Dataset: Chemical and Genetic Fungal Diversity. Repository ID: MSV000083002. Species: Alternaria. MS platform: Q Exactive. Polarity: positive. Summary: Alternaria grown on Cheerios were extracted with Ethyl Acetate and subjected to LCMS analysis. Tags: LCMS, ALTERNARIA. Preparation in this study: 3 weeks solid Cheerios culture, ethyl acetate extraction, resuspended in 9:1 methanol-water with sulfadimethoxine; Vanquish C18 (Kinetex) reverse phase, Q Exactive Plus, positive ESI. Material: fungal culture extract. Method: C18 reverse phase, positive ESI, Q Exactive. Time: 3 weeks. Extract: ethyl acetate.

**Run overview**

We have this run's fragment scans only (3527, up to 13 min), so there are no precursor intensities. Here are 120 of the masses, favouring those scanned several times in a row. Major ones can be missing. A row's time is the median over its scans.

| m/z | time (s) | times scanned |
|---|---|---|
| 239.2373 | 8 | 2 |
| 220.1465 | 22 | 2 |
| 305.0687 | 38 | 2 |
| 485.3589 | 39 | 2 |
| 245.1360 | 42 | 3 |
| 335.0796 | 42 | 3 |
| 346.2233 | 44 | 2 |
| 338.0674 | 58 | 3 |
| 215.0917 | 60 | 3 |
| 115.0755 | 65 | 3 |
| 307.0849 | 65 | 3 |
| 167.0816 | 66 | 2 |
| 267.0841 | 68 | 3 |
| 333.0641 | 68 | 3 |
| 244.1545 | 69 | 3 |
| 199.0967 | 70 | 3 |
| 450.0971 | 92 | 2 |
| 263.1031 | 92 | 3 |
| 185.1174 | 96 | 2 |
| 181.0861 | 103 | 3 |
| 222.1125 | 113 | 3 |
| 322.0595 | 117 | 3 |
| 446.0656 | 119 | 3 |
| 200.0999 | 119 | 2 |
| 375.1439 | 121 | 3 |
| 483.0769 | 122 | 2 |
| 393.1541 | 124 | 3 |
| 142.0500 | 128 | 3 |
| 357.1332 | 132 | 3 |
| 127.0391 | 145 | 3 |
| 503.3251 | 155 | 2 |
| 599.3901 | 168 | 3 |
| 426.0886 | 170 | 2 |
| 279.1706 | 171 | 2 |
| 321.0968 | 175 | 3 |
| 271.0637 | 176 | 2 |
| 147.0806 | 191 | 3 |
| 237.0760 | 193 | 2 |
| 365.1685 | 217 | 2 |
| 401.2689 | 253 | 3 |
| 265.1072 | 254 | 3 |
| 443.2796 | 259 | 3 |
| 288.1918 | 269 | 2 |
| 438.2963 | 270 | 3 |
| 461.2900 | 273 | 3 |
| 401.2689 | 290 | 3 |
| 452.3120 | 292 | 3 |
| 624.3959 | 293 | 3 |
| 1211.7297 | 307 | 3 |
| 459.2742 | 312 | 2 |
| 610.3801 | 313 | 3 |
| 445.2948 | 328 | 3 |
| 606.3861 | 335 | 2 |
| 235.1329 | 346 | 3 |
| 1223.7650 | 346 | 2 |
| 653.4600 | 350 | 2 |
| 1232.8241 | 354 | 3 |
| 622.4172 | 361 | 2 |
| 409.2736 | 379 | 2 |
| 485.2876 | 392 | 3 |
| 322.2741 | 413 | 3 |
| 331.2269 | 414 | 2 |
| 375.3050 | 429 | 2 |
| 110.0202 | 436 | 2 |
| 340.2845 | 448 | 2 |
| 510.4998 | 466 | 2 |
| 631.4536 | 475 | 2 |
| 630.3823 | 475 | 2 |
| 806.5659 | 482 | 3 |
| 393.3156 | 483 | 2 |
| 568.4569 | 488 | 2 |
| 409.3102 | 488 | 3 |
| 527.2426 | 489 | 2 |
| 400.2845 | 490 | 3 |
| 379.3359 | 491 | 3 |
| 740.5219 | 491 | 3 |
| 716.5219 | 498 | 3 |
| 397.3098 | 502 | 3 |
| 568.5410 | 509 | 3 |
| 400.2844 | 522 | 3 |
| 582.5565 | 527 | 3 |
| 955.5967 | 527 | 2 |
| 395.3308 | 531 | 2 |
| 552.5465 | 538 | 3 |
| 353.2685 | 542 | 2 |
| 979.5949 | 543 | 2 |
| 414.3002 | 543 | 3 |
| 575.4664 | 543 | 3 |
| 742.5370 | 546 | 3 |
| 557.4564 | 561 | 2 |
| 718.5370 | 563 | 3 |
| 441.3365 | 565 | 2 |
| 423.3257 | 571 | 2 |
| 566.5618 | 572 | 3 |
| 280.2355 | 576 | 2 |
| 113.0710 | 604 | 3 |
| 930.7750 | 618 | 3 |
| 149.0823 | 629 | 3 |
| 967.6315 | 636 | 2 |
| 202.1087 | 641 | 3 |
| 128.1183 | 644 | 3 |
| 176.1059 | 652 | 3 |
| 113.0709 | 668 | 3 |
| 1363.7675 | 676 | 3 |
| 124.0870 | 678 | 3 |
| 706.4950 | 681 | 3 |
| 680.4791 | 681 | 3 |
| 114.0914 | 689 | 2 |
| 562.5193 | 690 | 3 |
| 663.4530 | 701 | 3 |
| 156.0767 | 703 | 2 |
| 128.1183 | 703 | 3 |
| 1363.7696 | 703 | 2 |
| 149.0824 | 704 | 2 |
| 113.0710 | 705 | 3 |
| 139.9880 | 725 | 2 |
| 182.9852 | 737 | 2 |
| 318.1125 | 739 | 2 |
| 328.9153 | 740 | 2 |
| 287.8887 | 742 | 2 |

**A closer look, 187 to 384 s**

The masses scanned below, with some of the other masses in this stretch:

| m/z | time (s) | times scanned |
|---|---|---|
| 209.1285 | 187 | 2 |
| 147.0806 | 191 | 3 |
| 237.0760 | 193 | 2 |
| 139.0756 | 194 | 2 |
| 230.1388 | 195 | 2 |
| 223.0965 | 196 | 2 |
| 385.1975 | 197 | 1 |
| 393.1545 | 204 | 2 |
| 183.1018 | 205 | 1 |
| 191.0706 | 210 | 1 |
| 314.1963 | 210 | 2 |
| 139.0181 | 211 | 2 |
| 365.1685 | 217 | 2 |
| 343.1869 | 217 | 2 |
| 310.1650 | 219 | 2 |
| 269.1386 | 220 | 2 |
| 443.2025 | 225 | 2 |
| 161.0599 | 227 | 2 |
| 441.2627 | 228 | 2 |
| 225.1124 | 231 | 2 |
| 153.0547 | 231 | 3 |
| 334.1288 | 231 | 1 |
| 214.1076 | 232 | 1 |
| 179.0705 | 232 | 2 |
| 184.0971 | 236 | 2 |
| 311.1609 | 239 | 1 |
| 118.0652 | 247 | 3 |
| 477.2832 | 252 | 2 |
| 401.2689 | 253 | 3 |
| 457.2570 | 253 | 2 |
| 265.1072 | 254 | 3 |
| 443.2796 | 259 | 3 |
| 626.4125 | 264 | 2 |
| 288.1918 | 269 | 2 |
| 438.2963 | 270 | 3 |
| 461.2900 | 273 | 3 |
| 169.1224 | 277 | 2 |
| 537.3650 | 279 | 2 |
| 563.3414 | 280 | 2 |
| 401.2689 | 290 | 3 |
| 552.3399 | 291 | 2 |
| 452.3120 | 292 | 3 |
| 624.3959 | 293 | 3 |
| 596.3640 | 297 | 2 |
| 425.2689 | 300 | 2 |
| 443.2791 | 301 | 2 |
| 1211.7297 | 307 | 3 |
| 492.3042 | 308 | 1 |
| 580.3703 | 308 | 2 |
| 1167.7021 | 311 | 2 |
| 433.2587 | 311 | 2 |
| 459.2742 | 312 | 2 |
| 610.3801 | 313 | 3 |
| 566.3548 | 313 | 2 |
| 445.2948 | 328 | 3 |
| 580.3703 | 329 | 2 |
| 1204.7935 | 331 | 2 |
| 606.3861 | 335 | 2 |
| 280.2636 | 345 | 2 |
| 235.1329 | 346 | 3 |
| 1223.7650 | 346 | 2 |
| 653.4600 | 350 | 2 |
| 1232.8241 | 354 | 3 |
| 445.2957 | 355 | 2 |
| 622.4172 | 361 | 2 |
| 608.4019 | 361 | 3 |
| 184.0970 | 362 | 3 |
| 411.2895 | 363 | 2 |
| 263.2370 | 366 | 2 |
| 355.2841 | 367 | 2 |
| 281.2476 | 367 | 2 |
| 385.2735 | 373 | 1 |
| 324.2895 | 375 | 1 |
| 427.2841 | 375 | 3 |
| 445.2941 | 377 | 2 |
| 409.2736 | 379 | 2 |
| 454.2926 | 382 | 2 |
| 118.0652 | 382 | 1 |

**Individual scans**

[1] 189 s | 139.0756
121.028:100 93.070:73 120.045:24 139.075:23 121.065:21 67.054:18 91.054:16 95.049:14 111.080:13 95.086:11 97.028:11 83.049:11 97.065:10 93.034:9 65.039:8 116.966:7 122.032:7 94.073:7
Ion formula C8H11O2+; adduct and structure open. May be an in-source fragment.
Peak formulas, by exact mass:
  65.039 C5H5+
  67.054 C5H7+
  83.049 C5H7O+
  91.054 C7H7+
  93.034 C6H5O+
  93.070 C7H9+
  95.049 C6H7O+
  95.086 C7H11+
  97.028 C5H5O2+
  97.065 C6H9O+
  111.080 C7H11O+
  121.065 C8H9O+
  139.075 C8H11O2+ precursor

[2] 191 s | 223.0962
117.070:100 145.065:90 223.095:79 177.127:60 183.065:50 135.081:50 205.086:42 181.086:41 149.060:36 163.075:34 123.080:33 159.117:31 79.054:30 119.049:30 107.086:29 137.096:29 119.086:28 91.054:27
Losses from the precursor: H2O to 205.086, C2H2O to 181.086, C2H4O2 to 163.075, C3H2O3 to 137.096. Small ions: 137.096 C9H13O+, 135.081 C9H11O+, 123.080 C8H11O+, 119.086 C9H11+, 117.070 C9H9+, 107.086 C8H11+, 91.054 C7H7+, 79.054 C6H7+.

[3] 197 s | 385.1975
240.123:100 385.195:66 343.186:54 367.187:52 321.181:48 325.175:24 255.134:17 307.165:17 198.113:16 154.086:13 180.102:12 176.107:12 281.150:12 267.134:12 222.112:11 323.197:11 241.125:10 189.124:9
Losses from the precursor: H2O to 367.187, C2H2O to 343.186, C2H4O2 to 325.175, CH2O2 + H2O to 321.181. Formula candidates: C18H29N2O7+, score 0.87. The first would be C18H28N2O7 as [M+H]+. If C18H29N2O7+: assigned ions: 367.187 C18H27N2O6+, 343.186 C16H27N2O6+, 325.175 C16H25N2O5+, 323.197 C17H27N2O4+, 321.181 C17H25N2O4+, 307.165 C16H23N2O4+, 281.150 C14H21N2O4+, 267.134 C13H19N2O4+, 255.134 C12H19N2O4+, 240.123 C12H18NO4+, 222.112 C12H16NO3+, 198.113 C10H16NO3+, 189.124 C8H17N2O3+, 180.102 C10H14NO2+, 176.107 C11H14NO+, 154.086 C8H12NO2+.

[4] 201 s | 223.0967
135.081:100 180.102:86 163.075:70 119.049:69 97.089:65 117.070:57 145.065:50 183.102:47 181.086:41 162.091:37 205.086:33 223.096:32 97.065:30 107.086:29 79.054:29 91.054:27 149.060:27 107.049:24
Losses from the precursor: H2O to 205.086, C2H2O to 181.086, C2H4O2 to 163.075, C5H8O4 to 91.054. Small ions: 135.081 C9H11O+, 117.070 C9H9+, 107.086 C8H11+, 107.049 C7H7O+, 97.065 C6H9O+, 91.054 C7H7+, 79.054 C6H7+.

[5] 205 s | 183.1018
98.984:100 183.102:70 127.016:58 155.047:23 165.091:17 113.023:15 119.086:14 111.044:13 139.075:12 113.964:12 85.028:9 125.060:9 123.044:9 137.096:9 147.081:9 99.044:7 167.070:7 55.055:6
Ion formula C10H15O3+; adduct and structure open. Some main peaks are unassigned, so the spectrum may be mixed.

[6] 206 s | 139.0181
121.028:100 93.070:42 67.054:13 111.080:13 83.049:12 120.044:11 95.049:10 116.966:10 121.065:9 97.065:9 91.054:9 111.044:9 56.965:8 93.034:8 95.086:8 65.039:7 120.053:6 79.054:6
Small ions: 65.039 C5H5+.

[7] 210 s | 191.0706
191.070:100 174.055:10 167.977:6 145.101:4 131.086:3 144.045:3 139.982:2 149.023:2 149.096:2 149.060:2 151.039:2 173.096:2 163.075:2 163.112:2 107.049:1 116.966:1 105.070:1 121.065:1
Ion formula probably C11H11O3+. A better scan would help confirm this.

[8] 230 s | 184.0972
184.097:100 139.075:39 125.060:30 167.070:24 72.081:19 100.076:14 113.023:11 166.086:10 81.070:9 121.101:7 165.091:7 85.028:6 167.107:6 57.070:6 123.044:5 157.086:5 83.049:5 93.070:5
Ion formula C9H14NO3+; adduct and structure open.
Peak formulas, by exact mass:
  57.070 C4H9+
  72.081 C4H10N+
  81.070 C6H9+
  83.049 C5H7O+
  85.028 C4H5O2+
  93.070 C7H9+
  100.076 C5H10NO+
  113.023 C5H5O3+
  123.044 C7H7O2+
  125.060 C7H9O2+
  139.075 C8H11O2+
  157.086 C8H13O3+
  166.086 C9H12NO2+
  167.070 C9H11O3+
  184.097 C9H14NO3+ precursor

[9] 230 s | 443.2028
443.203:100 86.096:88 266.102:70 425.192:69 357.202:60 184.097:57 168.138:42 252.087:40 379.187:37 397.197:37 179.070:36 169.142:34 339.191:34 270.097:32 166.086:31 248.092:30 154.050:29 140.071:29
Ion C20H31N2O9+, likely [M+H]+ of C20H30N2O9; structure open.
Peak formulas, by exact mass:
  86.096 C5H12N+
  140.071 C7H10NO2+
  154.050 C7H8NO3+
  166.086 C9H12NO2+
  168.138 C10H18NO+
  179.070 C10H11O3+
  184.097 C9H14NO3+
  248.092 C13H14NO4+
  252.087 C12H14NO5+
  266.102 C13H16NO5+
  270.097 C12H16NO6+
  339.191 C17H27N2O5+
  357.202 C17H29N2O6+
  379.187 C19H27N2O6+
  397.197 C19H29N2O7+
  425.192 C20H29N2O8+
  443.203 C20H31N2O9+ precursor

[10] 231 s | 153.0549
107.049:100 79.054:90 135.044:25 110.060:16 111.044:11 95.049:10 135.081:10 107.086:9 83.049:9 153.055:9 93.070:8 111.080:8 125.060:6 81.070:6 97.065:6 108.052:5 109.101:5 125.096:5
Ion C8H9O3+, likely [M+H]+ of C8H8O3; structure open.
Peak formulas, by exact mass:
  79.054 C6H7+
  81.070 C6H9+
  83.049 C5H7O+
  95.049 C6H7O+
  97.065 C6H9O+
  107.049 C7H7O+
  111.044 C6H7O2+
  125.060 C7H9O2+
  135.044 C8H7O2+
  153.055 C8H9O3+ precursor
Possible structures for C8H8O3 [M+H]+ (probability):
  6,8a-dihydro-4aH-pyrano[3,2-b]pyran-2-one, O=C1C=CC2OCC=CC2O1, p=0.06
  CC1OC1C=C1C=CC(=O)O1 (in silico), p=0.06
  5-[(E)-4-hydroxybut-2-enylidene]furan-2-one, O=C1C=CC(=CC=CCO)O1, p=0.03
  something else, p=0.85

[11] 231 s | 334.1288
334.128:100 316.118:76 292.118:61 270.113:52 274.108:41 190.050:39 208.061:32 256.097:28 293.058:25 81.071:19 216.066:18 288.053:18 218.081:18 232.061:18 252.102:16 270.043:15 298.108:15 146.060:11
Ion C17H20NO6+, likely [M+H]+ of C17H19NO6; structure open.
Peak formulas, by exact mass:
  146.060 C9H8NO+
  190.050 C10H8NO3+
  208.061 C10H10NO4+
  216.066 C12H10NO3+
  218.081 C12H12NO3+
  232.061 C12H10NO4+
  252.102 C16H14NO2+
  256.097 C15H14NO3+
  270.113 C16H16NO3+
  274.108 C15H16NO4+
  292.118 C15H18NO5+
  298.108 C17H16NO4+
  316.118 C17H18NO5+
  334.128 C17H20NO6+ precursor

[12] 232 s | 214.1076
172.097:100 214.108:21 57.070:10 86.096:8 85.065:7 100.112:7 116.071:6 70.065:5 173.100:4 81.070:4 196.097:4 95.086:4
Ion formula C10H16NO4+; adduct and structure open.
Peak formulas, by exact mass:
  57.070 C4H9+
  70.065 C4H8N+
  81.070 C6H9+
  85.065 C5H9O+
  86.096 C5H12N+
  100.112 C6H14N+
  116.071 C5H10NO2+
  172.097 C8H14NO3+
  214.108 C10H16NO4+ precursor

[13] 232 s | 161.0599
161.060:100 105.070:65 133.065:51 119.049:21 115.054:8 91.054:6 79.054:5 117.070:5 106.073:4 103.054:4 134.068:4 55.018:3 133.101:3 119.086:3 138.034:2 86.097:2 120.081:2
Ion formula C10H9O2+; adduct and structure open.
Peak formulas, by exact mass:
  55.018 C3H3O+
  79.054 C6H7+
  91.054 C7H7+
  103.054 C8H7+
  105.070 C8H9+
  115.054 C9H7+
  117.070 C9H9+
  119.049 C8H7O+
  133.065 C9H9O+
  161.060 C10H9O2+ precursor

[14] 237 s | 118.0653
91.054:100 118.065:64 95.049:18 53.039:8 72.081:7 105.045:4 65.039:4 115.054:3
Ion formula C8H8N+; adduct and structure open.
Peak formulas, by exact mass:
  53.039 C4H5+
  91.054 C7H7+

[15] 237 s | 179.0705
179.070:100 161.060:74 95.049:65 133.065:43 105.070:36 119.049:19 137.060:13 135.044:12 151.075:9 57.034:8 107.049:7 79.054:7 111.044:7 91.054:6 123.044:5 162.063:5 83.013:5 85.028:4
Ion formula C10H11O3+; adduct and structure open.
Peak formulas, by exact mass:
  57.034 C3H5O+
  79.054 C6H7+
  83.013 C4H3O2+
  85.028 C4H5O2+
  91.054 C7H7+
  95.049 C6H7O+
  105.070 C8H9+
  107.049 C7H7O+
  111.044 C6H7O2+
  119.049 C8H7O+
  123.044 C7H7O2+
  133.065 C9H9O+
  135.044 C8H7O2+
  137.060 C8H9O2+
  151.075 C9H11O2+
  161.060 C10H9O2+
  179.070 C10H11O3+ precursor

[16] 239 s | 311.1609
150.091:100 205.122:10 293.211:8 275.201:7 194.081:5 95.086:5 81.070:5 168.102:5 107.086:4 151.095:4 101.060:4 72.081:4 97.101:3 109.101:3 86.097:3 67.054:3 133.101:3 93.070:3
Ion formula probably C18H24NaO3+. Another ion of the same compound would help confirm this. Some main peaks are unassigned, so the spectrum may be mixed.

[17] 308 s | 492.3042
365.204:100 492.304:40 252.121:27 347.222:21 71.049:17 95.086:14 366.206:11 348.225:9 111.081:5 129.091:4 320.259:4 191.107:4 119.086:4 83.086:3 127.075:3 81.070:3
Ion formula probably C24H43N3NaO6+.
Peak formulas, by exact mass:
  71.049 C4H7O+
  95.086 C7H11+
  111.081 C7H11O+
  129.091 C7H13O2+
  191.107 C12H15O2+
  252.121 C11H19NNaO4+
  320.259 C20H34NO2+
  347.222 C21H31O4+
  365.204 C17H30N2NaO5+
  492.304 C24H43N3NaO6+ precursor

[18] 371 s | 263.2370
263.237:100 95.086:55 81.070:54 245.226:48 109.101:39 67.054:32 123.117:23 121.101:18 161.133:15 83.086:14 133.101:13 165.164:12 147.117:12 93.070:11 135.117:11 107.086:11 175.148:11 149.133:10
Ion formula C18H31O+; adduct and structure open. Class: Fatty Acyls.
Peak formulas, by exact mass:
  67.054 C5H7+
  81.070 C6H9+
  83.086 C6H11+
  93.070 C7H9+
  95.086 C7H11+
  107.086 C8H11+
  109.101 C8H13+
  121.101 C9H13+
  123.117 C9H15+
  133.101 C10H13+
  135.117 C10H15+
  147.117 C11H15+
  149.133 C11H17+
  161.133 C12H17+
  165.164 C12H21+
  175.148 C13H19+
  245.226 C18H29+
  263.237 C18H31O+ precursor

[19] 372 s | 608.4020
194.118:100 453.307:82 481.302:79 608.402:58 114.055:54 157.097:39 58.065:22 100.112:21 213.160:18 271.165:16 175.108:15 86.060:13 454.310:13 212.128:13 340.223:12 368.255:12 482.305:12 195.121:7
Ion C31H54N5O7+, likely [M+H]+ of C31H53N5O7; structure open. Class: Peptidomimetics.
Peak formulas, by exact mass:
  58.065 C3H8N+
  86.060 C4H8NO+
  100.112 C6H14N+
  114.055 C5H8NO2+
  157.097 C7H13N2O2+
  175.108 C7H15N2O3+
  194.118 C11H16NO2+
  212.128 C11H18NO3+
  213.160 C11H21N2O2+
  271.165 C13H23N2O4+
  340.223 C17H30N3O4+
  368.255 C19H34N3O4+
  453.307 C23H41N4O5+
  481.302 C24H41N4O6+
  608.402 C31H54N5O7+ precursor
Possible structures for C31H53N5O7 [M+H]+ (probability):
  CCC(C)C1NC(=O)C2CCCN2C(=O)C(C(C)CC)OC(=O)CCNC(=O)C(C)N(C)C(=O)C(C(C)CC)N(C)C1=O, p=0.07
  CCC(C)C1N=C(O)C2CCCN2C(=O)C(CC(C)C)OC(=O)CCN=C(O)C(C)N(C)C(=O)C(C(C)CC)N(C)C1=O, p=0.06
  something else, p=0.87

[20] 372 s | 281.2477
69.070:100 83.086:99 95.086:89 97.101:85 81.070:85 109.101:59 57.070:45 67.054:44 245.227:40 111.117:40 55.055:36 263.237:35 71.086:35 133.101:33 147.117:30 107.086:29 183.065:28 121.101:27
Ion formula C18H33O2+; adduct and structure open.
Peak formulas, by exact mass:
  55.055 C4H7+
  57.070 C4H9+
  67.054 C5H7+
  69.070 C5H9+
  71.086 C5H11+
  81.070 C6H9+
  83.086 C6H11+
  95.086 C7H11+
  97.101 C7H13+
  107.086 C8H11+
  109.101 C8H13+
  111.117 C8H15+
  121.101 C9H13+
  133.101 C10H13+
  147.117 C11H15+
  245.227 C18H29+
  263.237 C18H31O+

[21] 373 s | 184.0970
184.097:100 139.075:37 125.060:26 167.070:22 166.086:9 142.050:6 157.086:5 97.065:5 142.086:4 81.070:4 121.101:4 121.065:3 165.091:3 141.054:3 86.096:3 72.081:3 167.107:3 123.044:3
Ion formula C9H14NO3+; adduct and structure open.
Peak formulas, by exact mass:
  72.081 C4H10N+
  81.070 C6H9+
  86.096 C5H12N+
  97.065 C6H9O+
  121.065 C8H9O+
  123.044 C7H7O2+
  125.060 C7H9O2+
  139.075 C8H11O2+
  141.054 C7H9O3+
  142.050 C6H8NO3+
  142.086 C7H12NO2+
  157.086 C8H13O3+
  166.086 C9H12NO2+
  167.070 C9H11O3+
  184.097 C9H14NO3+ precursor

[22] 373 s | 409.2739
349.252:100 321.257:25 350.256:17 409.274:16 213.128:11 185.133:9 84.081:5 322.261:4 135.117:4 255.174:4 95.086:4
Ion formula C27H37O3+; adduct and structure open.
Peak formulas, by exact mass:
  135.117 C10H15+
  185.133 C14H17+
  213.128 C15H17O+
  255.174 C18H23O+
  321.257 C24H33+
  349.252 C25H33O+
  409.274 C27H37O3+ precursor

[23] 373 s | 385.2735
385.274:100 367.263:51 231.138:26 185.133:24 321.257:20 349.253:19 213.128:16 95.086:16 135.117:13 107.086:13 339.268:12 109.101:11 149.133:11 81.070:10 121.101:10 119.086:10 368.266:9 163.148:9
Ion formula C25H37O3+; adduct and structure open.
Peak formulas, by exact mass:
  81.070 C6H9+
  95.086 C7H11+
  107.086 C8H11+
  109.101 C8H13+
  119.086 C9H11+
  121.101 C9H13+
  135.117 C10H15+
  149.133 C11H17+
  163.148 C12H19+
  185.133 C14H17+
  213.128 C15H17O+
  231.138 C15H19O2+
  321.257 C24H33+
  339.268 C24H35O+
  349.253 C25H33O+
  367.263 C25H35O2+
  385.274 C25H37O3+ precursor

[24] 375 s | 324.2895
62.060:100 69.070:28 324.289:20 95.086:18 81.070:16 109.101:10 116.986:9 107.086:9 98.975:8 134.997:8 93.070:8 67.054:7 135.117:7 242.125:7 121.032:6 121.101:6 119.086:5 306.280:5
NAE 18:2, C20H37NO2, [M+H]+; N-acylethanolamine by its class-specific fragments. Double-bond position and branching are not determined.
Peak formulas, by exact mass:
  62.060 C2H8NO+
  67.054 C5H7+
  69.070 C5H9+
  81.070 C6H9+
  93.070 C7H9+
  95.086 C7H11+
  107.086 C8H11+
  109.101 C8H13+
  119.086 C9H11+
  121.101 C9H13+
  135.117 C10H15+
  306.280 C20H36NO+
  324.289 C20H38NO2+ precursor

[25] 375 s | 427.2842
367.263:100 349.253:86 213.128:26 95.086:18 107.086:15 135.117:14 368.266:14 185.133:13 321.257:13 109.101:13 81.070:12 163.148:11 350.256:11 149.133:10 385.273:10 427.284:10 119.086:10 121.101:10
Ion formula C27H39O4+; adduct and structure open.
Peak formulas, by exact mass:
  81.070 C6H9+
  95.086 C7H11+
  107.086 C8H11+
  109.101 C8H13+
  119.086 C9H11+
  121.101 C9H13+
  135.117 C10H15+
  149.133 C11H17+
  163.148 C12H19+
  185.133 C14H17+
  213.128 C15H17O+
  321.257 C24H33+
  349.253 C25H33O+
  367.263 C25H35O2+
  385.273 C25H37O3+
  427.284 C27H39O4+ precursor

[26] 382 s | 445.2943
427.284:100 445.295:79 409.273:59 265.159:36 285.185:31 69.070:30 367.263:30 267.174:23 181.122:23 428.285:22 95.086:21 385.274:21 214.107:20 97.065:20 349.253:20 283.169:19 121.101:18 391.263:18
Ion formula C27H41O5+; adduct and structure open.
Peak formulas, by exact mass:
  69.070 C5H9+
  95.086 C7H11+
  97.065 C6H9O+
  121.101 C9H13+
  181.122 C11H17O2+
  267.174 C19H23O+
  283.169 C19H23O2+
  285.185 C19H25O2+
  349.253 C25H33O+
  367.263 C25H35O2+
  385.274 C25H37O3+
  391.263 C27H35O2+
  409.273 C27H37O3+
  427.284 C27H39O4+
  445.295 C27H41O5+ precursor

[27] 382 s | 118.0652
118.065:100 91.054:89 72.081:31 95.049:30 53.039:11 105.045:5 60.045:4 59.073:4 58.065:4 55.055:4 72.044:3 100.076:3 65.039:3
Ion formula C8H8N+; adduct and structure open.
Peak formulas, by exact mass:
  53.039 C4H5+
  91.054 C7H7+
  118.065 C8H8N+ precursor

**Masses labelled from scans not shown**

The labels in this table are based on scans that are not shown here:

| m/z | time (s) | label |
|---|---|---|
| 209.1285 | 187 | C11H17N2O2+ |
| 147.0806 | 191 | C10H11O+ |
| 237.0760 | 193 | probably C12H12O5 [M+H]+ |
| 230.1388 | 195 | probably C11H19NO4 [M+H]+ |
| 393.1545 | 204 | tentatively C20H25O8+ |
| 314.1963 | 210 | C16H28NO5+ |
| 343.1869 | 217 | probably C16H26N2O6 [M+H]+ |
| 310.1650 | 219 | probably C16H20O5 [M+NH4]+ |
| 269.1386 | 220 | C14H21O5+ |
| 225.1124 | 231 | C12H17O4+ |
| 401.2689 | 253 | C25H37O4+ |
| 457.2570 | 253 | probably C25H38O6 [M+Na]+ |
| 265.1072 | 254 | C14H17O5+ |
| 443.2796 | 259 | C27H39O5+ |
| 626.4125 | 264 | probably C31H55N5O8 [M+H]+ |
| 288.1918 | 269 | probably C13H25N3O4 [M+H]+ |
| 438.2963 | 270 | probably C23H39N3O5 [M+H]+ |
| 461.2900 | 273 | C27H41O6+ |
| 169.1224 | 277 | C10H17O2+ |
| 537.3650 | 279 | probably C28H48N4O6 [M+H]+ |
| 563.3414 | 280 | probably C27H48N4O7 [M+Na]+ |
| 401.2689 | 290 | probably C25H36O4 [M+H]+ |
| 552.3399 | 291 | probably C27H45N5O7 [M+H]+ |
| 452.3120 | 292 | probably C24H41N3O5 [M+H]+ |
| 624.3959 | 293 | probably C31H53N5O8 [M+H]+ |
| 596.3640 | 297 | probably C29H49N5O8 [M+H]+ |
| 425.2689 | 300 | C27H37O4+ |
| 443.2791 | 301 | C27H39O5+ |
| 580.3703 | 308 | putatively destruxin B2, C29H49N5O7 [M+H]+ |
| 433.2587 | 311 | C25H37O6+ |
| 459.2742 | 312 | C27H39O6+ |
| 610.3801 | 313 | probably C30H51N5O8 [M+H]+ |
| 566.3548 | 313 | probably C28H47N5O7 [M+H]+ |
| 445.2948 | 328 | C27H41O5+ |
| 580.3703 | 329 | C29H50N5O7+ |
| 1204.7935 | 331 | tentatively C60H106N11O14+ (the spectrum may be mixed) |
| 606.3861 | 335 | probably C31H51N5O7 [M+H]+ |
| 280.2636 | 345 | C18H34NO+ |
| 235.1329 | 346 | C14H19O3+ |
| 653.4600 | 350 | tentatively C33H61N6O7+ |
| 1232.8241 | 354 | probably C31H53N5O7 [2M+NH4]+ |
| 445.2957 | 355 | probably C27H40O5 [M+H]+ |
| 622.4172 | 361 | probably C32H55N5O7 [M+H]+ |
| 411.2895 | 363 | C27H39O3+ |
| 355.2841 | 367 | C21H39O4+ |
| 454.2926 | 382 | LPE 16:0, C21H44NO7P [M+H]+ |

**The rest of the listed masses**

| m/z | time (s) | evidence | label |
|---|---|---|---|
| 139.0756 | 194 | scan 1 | C8H11O2+ |
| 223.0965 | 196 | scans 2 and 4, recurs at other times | no label (perhaps background, or a peak's tail) |
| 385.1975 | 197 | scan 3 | no label |
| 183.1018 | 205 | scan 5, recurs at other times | probably C10H15O3+ (the spectrum may be mixed) (perhaps background, or a peak's tail) |
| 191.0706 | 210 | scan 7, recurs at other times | tentatively C11H11O3+ (perhaps background, or a peak's tail) |
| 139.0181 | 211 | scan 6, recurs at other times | no label (perhaps background, or a peak's tail) |
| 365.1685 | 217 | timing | probably [M+Na]+ of the molecule that gives 343.1869 (C16H26N2O6) |
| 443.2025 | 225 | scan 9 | probably C20H30N2O9 [M+H]+ |
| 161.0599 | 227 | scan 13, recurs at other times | C10H9O2+ (perhaps background, or a peak's tail) |
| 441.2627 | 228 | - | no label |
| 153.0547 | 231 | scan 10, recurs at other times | probably C8H8O3 [M+H]+ (perhaps background, or a peak's tail) |
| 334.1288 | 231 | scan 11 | probably C17H19NO6 [M+H]+ |
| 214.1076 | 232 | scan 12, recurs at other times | C10H16NO4+ (perhaps background, or a peak's tail) |
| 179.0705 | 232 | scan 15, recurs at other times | C10H11O3+ (perhaps background, or a peak's tail) |
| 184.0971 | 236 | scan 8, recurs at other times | C9H14NO3+ (perhaps background, or a peak's tail) |
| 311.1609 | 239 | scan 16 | tentatively C18H24NaO3+ (the spectrum may be mixed) |
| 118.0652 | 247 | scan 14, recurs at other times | C8H8N+ (perhaps background, or a peak's tail) |
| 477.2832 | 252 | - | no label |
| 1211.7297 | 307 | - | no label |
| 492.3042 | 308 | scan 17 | tentatively C24H43N3NaO6+ |
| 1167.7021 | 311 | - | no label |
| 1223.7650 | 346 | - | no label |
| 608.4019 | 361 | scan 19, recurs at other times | probably C31H53N5O7 [M+H]+ (perhaps background, or a peak's tail) |
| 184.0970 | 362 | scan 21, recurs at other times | C9H14NO3+ (perhaps background, or a peak's tail) |
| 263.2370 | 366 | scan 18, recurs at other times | C18H31O+ (perhaps background, or a peak's tail) |
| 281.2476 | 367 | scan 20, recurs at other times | C18H33O2+ (perhaps background, or a peak's tail) |
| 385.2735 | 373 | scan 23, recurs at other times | C25H37O3+ (perhaps background, or a peak's tail) |
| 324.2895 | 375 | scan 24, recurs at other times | NAE 18:2, C20H37NO2 [M+H]+ (perhaps background, or a peak's tail) |
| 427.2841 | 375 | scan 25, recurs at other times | C27H39O4+ (perhaps background, or a peak's tail) |
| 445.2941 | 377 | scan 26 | C27H41O5+ |
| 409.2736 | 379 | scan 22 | C27H37O3+ |
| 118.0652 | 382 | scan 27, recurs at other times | C8H8N+ (perhaps background, or a peak's tail) |

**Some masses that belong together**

- At 217 s, 2 masses probably come from one molecule, C16H26N2O6: 343.1869 [M+H]+ and 365.1685 [M+Na]+.